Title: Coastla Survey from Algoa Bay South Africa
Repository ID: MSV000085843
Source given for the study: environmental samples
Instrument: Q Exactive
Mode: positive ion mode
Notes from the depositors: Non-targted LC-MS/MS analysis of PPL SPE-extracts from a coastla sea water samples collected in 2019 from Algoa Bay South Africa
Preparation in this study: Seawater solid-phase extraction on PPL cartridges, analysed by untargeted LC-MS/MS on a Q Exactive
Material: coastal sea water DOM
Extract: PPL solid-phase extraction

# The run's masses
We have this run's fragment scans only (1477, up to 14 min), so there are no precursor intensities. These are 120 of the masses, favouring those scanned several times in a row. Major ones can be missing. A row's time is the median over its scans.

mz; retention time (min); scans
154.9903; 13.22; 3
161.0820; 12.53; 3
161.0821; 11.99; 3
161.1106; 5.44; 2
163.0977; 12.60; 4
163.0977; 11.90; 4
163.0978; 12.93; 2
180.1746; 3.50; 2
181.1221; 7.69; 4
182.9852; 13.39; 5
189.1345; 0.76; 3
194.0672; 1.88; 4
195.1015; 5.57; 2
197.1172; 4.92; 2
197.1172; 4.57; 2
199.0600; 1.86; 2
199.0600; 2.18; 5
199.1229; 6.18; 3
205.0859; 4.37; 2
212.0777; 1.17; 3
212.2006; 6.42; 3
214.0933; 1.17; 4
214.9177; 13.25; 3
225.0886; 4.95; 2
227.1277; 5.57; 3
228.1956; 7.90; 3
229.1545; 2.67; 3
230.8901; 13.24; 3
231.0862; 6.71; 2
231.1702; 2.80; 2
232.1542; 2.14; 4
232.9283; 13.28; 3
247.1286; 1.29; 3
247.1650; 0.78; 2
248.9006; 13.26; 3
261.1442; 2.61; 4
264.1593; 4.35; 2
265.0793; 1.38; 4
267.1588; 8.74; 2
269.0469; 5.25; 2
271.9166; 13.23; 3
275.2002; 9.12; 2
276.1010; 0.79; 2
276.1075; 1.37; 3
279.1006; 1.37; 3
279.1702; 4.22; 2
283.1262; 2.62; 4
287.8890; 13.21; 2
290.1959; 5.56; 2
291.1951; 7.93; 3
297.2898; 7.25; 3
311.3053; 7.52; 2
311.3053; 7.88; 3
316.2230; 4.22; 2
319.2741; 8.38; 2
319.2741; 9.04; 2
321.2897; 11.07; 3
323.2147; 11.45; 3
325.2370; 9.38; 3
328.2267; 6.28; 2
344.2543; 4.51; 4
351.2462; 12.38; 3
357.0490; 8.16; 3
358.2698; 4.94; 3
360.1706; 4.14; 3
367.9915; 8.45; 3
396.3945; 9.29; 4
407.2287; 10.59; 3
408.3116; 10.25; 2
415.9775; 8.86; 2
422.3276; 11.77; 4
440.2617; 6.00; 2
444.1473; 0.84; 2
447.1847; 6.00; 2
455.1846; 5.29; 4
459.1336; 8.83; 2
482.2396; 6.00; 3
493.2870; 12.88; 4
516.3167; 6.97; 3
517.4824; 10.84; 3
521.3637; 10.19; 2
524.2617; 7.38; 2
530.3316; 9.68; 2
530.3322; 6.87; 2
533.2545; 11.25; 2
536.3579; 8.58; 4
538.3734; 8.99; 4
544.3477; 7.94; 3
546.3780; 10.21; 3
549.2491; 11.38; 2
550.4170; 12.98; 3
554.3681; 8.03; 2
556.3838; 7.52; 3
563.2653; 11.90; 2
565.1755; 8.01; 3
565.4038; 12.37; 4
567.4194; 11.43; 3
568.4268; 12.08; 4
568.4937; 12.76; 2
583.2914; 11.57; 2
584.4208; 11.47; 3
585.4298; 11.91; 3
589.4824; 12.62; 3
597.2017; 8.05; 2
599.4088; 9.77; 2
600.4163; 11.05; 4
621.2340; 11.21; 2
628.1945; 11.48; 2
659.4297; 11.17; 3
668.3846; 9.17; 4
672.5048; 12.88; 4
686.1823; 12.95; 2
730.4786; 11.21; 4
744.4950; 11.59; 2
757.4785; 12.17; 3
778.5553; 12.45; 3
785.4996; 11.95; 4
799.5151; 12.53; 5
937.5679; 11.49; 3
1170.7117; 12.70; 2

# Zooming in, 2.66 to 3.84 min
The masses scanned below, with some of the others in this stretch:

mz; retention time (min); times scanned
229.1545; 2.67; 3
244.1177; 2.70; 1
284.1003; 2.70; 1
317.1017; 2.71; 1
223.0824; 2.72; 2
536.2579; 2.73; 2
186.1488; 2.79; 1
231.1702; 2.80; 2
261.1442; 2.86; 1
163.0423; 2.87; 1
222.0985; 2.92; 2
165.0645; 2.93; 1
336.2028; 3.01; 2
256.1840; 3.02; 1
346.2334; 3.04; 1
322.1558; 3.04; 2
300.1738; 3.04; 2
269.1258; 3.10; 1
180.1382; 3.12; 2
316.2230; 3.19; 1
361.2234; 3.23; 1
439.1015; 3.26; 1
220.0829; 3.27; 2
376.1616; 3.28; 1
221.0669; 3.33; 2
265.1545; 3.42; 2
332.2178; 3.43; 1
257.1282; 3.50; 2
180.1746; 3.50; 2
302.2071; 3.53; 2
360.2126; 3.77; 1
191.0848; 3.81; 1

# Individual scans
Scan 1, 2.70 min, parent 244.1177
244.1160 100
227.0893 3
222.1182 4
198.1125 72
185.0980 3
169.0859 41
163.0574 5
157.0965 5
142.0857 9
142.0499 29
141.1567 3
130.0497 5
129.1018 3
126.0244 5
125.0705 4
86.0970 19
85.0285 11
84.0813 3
Precursor loses CH2O2 to 198.1125, C2H5NO2 to 169.0859. Formula candidates: C11H18NO5+, score 0.92. If right, neutral C11H17NO5, [M+H]+. Under C11H18NO5+: fragment formulas: 198.1125 C10H16NO3+, 169.0859 C9H13O3+, 142.0499 C6H8NO3+. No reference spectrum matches.

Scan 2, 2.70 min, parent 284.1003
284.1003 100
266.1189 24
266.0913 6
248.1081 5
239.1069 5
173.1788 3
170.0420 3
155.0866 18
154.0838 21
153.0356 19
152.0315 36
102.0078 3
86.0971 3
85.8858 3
Precursor loses H2O to 266.0913. Tentative composition C13H15N3NaO3+. Another ion of the same compound would help confirm this.

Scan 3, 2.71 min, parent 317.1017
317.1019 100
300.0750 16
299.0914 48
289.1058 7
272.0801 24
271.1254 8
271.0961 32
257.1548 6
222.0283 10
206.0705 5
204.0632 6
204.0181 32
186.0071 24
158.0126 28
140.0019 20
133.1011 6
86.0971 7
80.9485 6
Precursor loses NH3 to 300.0750, H2O to 299.0914, CH3NO to 272.0801, CH2O2 to 271.0961. Fragments with one fitting formula: 133.1011 C10H13+. No confident formula. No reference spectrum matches.

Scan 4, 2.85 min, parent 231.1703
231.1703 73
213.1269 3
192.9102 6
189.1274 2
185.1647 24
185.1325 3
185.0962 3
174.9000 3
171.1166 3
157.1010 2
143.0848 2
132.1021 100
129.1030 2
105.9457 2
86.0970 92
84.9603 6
Ion C11H23N2O3+, likely [M+H]+ of C11H22N2O3; structure open.
Chance of each structure for C11H22N2O3 [M+H]+: Valylleucine, CC(C)CC(NC(=O)C(N)C(C)C)C(=O)O, p=0.06; ValylIsoleucine, CCC(C)C(NC(=O)C(N)C(C)C)C(=O)O, p=0.06; none of these, p=0.88

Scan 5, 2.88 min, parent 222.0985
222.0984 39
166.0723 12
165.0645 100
[M+H]+ of C9H11N5O2; best candidate, uncertain: Isosepiapterin, CCC(=O)C1=Nc2c([nH]c(N)nc2=O)NC1.
Chance of each structure: Isosepiapterin, CCC(=O)C1=Nc2c([nH]c(N)nc2=O)NC1 as [M+H]+, p=0.54; Dihydrobiopterin, CC(O)C(O)C1=Nc2c([nH]c(N)nc2=O)NC1 as [M+H-H2O]+, p=0.03; none of these, p=0.43

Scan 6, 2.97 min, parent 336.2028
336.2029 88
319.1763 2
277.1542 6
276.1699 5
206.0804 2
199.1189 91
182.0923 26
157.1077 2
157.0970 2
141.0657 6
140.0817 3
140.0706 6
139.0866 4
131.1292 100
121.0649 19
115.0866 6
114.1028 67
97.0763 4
Ion C16H26N5O3+, likely [M+H]+ of C16H25N5O3; structure open.
Chance of each structure for C16H25N5O3 [M+H]+: N=C(N)NCCCCNC(=O)CC(=O)NCCc1ccc(O)cc1 (in silico), p=0.18; none of these, p=0.82

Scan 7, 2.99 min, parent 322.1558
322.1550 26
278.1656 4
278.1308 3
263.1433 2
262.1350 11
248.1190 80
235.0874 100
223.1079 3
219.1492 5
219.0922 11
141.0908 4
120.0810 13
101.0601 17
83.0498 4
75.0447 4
Precursor loses C2H4O2 to 262.1350. Formula candidates: C16H21FN3O3+, score 0.77; C19H20N3O2+, score 0.18. If right, neutral C16H20FN3O3, [M+H]+. Under C16H21FN3O3+: assigned product ions: 262.1350 C14H17FN3O+, 235.0874 C12H12FN2O2+, 120.0810 C8H10N+, 101.0601 C5H9O2+. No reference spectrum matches.

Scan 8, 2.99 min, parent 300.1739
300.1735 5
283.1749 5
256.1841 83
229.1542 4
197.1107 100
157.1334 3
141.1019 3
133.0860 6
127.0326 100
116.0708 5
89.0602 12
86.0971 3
Precursor loses CO2 to 256.1841. Fragments with one fitting formula: 116.0708 C5H10NO2+, 89.0602 C4H9O2+. Formula candidates: C14H26N3O2S+, score 0.81. If right, neutral C14H25N3O2S, [M+H]+. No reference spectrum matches.

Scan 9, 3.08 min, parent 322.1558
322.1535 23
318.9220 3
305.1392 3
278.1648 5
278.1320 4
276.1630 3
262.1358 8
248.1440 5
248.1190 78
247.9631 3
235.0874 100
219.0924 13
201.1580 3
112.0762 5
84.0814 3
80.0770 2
Formula candidates: C16H21FN3O3+, score 0.72; C19H20N3O2+, score 0.25. If right, neutral C16H20FN3O3, [M+H]+. Under C16H21FN3O3+: assigned product ions: 262.1358 C14H17FN3O+, 235.0874 C12H12FN2O2+. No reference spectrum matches.

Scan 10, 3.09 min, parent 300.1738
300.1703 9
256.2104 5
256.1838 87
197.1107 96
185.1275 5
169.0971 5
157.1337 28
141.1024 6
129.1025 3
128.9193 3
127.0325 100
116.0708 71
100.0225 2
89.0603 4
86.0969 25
Precursor loses CO2 to 256.1838. Fragments with one fitting formula: 169.0971 C8H13N2O2+, 157.1337 C8H17N2O+, 141.1024 C7H13N2O+, 116.0708 C5H10NO2+, 86.0969 C5H12N+. Commonly read as 86.0969 (leucine or isoleucine immonium), though other structures fit. Formula candidates: C14H26N3O2S+, score 0.81. If right, neutral C14H25N3O2S, [M+H]+. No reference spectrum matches.

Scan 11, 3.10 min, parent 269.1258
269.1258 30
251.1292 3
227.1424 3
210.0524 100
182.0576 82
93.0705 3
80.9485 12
Precursor loses C3H9N to 210.0524. Fragment formulas: 210.0524 C11H9NNaO2+, 182.0576 C10H9NNaO+. Ion C14H18N2NaO2+, likely [M+Na]+ of C14H18N2O2; structure open.

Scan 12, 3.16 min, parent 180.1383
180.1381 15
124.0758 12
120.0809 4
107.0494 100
Fragments: 124.0758 C7H10NO+, 107.0494 C7H7O+. Composition C11H18NO+; not identified further.

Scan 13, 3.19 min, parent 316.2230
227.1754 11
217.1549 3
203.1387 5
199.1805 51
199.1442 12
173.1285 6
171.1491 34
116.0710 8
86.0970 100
Fragments: 199.1805 C11H23N2O+, 199.1442 C10H19N2O2+, 171.1491 C9H19N2O+, 86.0970 C5H12N+. Ion C15H30N3O4+, likely [M+H]+ of C15H29N3O4; structure open.
Chance of each structure for C15H29N3O4 [M+H]+: Leu-Leu-Ala, CC(C)CC(N)C(=O)NC(CC(C)C)C(=O)NC(C)C(=O)O, p=0.14; Leu-Ile-Ala, CCC(C)C(NC(=O)C(N)CC(C)C)C(=O)NC(C)C(=O)O, p=0.06; Ile-Leu-Ala, CCC(C)C(N)C(=O)NC(CC(C)C)C(=O)NC(C)C(=O)O, p=0.05; Ile-Ile-Ala, CCC(C)C(N)C(=O)NC(C(=O)NC(C)C(=O)O)C(C)CC, p=0.04; none of these, p=0.71

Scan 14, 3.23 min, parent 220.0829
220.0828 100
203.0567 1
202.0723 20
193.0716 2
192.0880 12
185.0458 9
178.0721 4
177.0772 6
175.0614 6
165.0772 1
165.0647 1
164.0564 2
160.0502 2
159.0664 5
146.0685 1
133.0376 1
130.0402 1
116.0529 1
Neutral losses: H2O (water) to 202.0723, CO (carbon monoxide) to 192.0880. [M+H]+ of C9H9N5O2; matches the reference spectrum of CCC(=O)c1cnc2[nH]c(N)nc(=O)c2n1.

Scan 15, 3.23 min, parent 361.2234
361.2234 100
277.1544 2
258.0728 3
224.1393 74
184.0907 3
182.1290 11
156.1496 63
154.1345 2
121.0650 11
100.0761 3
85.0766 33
Formula candidates: C19H29N4O3+, score 0.75. If right, neutral C19H28N4O3, [M+H]+. Under C19H29N4O3+: assigned product ions: 224.1393 C11H18N3O2+, 156.1496 C8H18N3+. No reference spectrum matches.

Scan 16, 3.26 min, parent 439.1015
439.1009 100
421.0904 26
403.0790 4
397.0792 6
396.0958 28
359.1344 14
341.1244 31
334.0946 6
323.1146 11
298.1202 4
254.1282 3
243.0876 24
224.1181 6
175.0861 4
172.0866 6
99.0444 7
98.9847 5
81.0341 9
Fragments: 421.0904 C17H18N4O7P+, 396.0958 C16H19N3O7P+, 341.1244 C17H17N4O4+, 243.0876 C12H11N4O2+. Composition C17H20N4O8P+; not identified further.

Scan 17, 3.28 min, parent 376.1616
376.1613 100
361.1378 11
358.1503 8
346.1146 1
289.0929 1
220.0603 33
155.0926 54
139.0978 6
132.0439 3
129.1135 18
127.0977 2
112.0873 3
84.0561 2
Tentative composition C17H22N5O5+.

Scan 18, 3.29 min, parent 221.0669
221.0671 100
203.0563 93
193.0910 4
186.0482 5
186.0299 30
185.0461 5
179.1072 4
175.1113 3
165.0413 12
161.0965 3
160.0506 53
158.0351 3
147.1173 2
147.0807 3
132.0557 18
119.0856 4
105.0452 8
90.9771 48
Precursor loses H2O to 203.0563, H2O + NH3 to 186.0299. Likely 6-propionylpteridine-2,4(1H,3H)-dione, CCC(=O)c1cnc2[nH]c(=O)[nH]c(=O)c2n1 (C9H8N4O3, [M+H]+). Likely class: Pteridines and derivatives.
Chance of each structure for C9H8N4O3 [M+H]+: 6-propionylpteridine-2,4(1H,3H)-dione, CCC(=O)c1cnc2[nH]c(=O)[nH]c(=O)c2n1, p=0.88; none of these, p=0.12

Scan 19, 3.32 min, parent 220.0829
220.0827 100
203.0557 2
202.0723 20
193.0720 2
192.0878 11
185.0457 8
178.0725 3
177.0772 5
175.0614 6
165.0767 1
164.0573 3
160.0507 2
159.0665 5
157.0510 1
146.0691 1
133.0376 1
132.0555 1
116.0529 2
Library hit: c12ncc(C(=O)CC)nc1c(=O)nc(N)[nH]2; C9H9N5O2; [M+H]+.

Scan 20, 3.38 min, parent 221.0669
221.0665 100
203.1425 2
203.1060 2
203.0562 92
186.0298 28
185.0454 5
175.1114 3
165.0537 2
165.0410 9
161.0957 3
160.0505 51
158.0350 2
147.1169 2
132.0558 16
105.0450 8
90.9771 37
Level 2: 6-propionylpteridine-2,4(1H,3H)-dione | C9H8N4O3 | [M+H]+ | CCC(=O)c1cnc2[nH]c(=O)[nH]c(=O)c2n1 Isomers are not excluded.

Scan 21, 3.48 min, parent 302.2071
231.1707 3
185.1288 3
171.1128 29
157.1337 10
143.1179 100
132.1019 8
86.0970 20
Ion C14H28N3O4+, likely [M+H]+ of C14H27N3O4; structure open.
Chance of each structure for C14H27N3O4 [M+H]+: Ala-Val-Leu, CC(C)CC(NC(=O)C(NC(=O)C(C)N)C(C)C)C(=O)O, p=0.09; Ala-Val-Ile, CCC(C)C(NC(=O)C(NC(=O)C(C)N)C(C)C)C(=O)O, p=0.06; none of these, p=0.85

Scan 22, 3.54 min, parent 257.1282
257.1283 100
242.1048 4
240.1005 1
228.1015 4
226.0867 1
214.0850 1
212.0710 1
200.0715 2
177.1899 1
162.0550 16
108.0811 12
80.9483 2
Peaks explained: 228.1015 C14H14NO2+, 200.0715 C12H10NO2+, 162.0550 C9H8NO2+, 108.0811 C7H10N+. Composition C15H17N2O2+; not identified further.

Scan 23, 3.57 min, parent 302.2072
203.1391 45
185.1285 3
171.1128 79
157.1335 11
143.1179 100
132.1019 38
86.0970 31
Ion C14H28N3O4+, likely [M+H]+ of C14H27N3O4; structure open.
Chance of each structure for C14H27N3O4 [M+H]+: Val-Ala-Ile, CCC(C)C(NC(=O)C(C)NC(=O)C(N)C(C)C)C(=O)O, p=0.12; Val-Ala-Leu, CC(C)CC(NC(=O)C(C)NC(=O)C(N)C(C)C)C(=O)O, p=0.09; none of these, p=0.79

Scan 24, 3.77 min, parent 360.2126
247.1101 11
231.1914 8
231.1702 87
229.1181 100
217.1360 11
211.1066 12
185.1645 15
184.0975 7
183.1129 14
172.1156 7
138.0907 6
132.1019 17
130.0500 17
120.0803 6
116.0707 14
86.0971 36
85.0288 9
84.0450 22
Ion C16H30N3O6+, likely [M+H]+ of C16H29N3O6; structure open. Likely class: Carboxylic acids and derivatives.

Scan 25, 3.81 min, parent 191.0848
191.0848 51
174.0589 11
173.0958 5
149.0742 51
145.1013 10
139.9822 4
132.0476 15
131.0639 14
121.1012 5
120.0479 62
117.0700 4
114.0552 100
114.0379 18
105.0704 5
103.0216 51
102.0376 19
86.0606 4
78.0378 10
Assigned product ions: 149.0742 C5H13N2OS+, 120.0479 C4H10NOS+, 114.0552 C5H8NO2+, 114.0379 C5H8NS+, 103.0216 C4H7OS+, 102.0376 C4H8NS+. Ion C7H15N2O2S+, likely [M+H]+ of C7H14N2O2S; structure open.
Chance of each structure for C7H14N2O2S [M+H]+: S-[2-(3-aminopropanoylamino)ethyl] ethanethioate, CC(=O)SCCNC(=O)CCN, p=0.38; CC(=O)NCCC(=O)SCCN (in silico), p=0.04; none of these, p=0.58

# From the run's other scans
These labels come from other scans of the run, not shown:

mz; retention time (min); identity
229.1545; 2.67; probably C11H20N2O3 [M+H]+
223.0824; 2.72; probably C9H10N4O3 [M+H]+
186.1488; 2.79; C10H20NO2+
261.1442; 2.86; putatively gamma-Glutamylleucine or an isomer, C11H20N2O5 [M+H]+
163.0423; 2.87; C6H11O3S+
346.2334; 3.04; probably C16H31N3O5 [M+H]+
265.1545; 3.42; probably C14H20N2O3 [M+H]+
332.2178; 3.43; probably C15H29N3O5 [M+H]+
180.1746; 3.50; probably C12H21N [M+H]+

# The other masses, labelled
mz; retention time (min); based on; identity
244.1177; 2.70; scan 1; no label
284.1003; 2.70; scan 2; tentatively C13H15N3NaO3+
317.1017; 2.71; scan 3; no label
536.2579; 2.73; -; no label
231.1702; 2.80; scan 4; probably C11H22N2O3 [M+H]+
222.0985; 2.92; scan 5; tentatively Isosepiapterin, C9H11N5O2 [M+H]+
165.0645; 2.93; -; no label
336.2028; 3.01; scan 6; probably C16H25N5O3 [M+H]+
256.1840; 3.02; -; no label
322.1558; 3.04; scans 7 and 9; no label
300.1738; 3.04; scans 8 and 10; no label
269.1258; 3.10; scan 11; probably C14H18N2O2 [M+Na]+
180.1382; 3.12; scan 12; C11H18NO+
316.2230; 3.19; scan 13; probably C15H29N3O4 [M+H]+
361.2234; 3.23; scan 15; no label
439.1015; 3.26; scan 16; C17H20N4O8P+
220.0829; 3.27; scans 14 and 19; putatively CCC(=O)c1cnc2[nH]c(N)nc(=O)c2n1, C9H9N5O2 [M+H]+
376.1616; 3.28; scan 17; tentatively C17H22N5O5+
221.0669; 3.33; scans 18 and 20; likely 6-propionylpteridine-2,4(1H,3H)-dione, C9H8N4O3 [M+H]+
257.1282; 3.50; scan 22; C15H17N2O2+
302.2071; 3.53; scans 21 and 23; probably C14H27N3O4 [M+H]+
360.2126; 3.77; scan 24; probably C16H29N3O6 [M+H]+
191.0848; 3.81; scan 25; probably C7H14N2O2S [M+H]+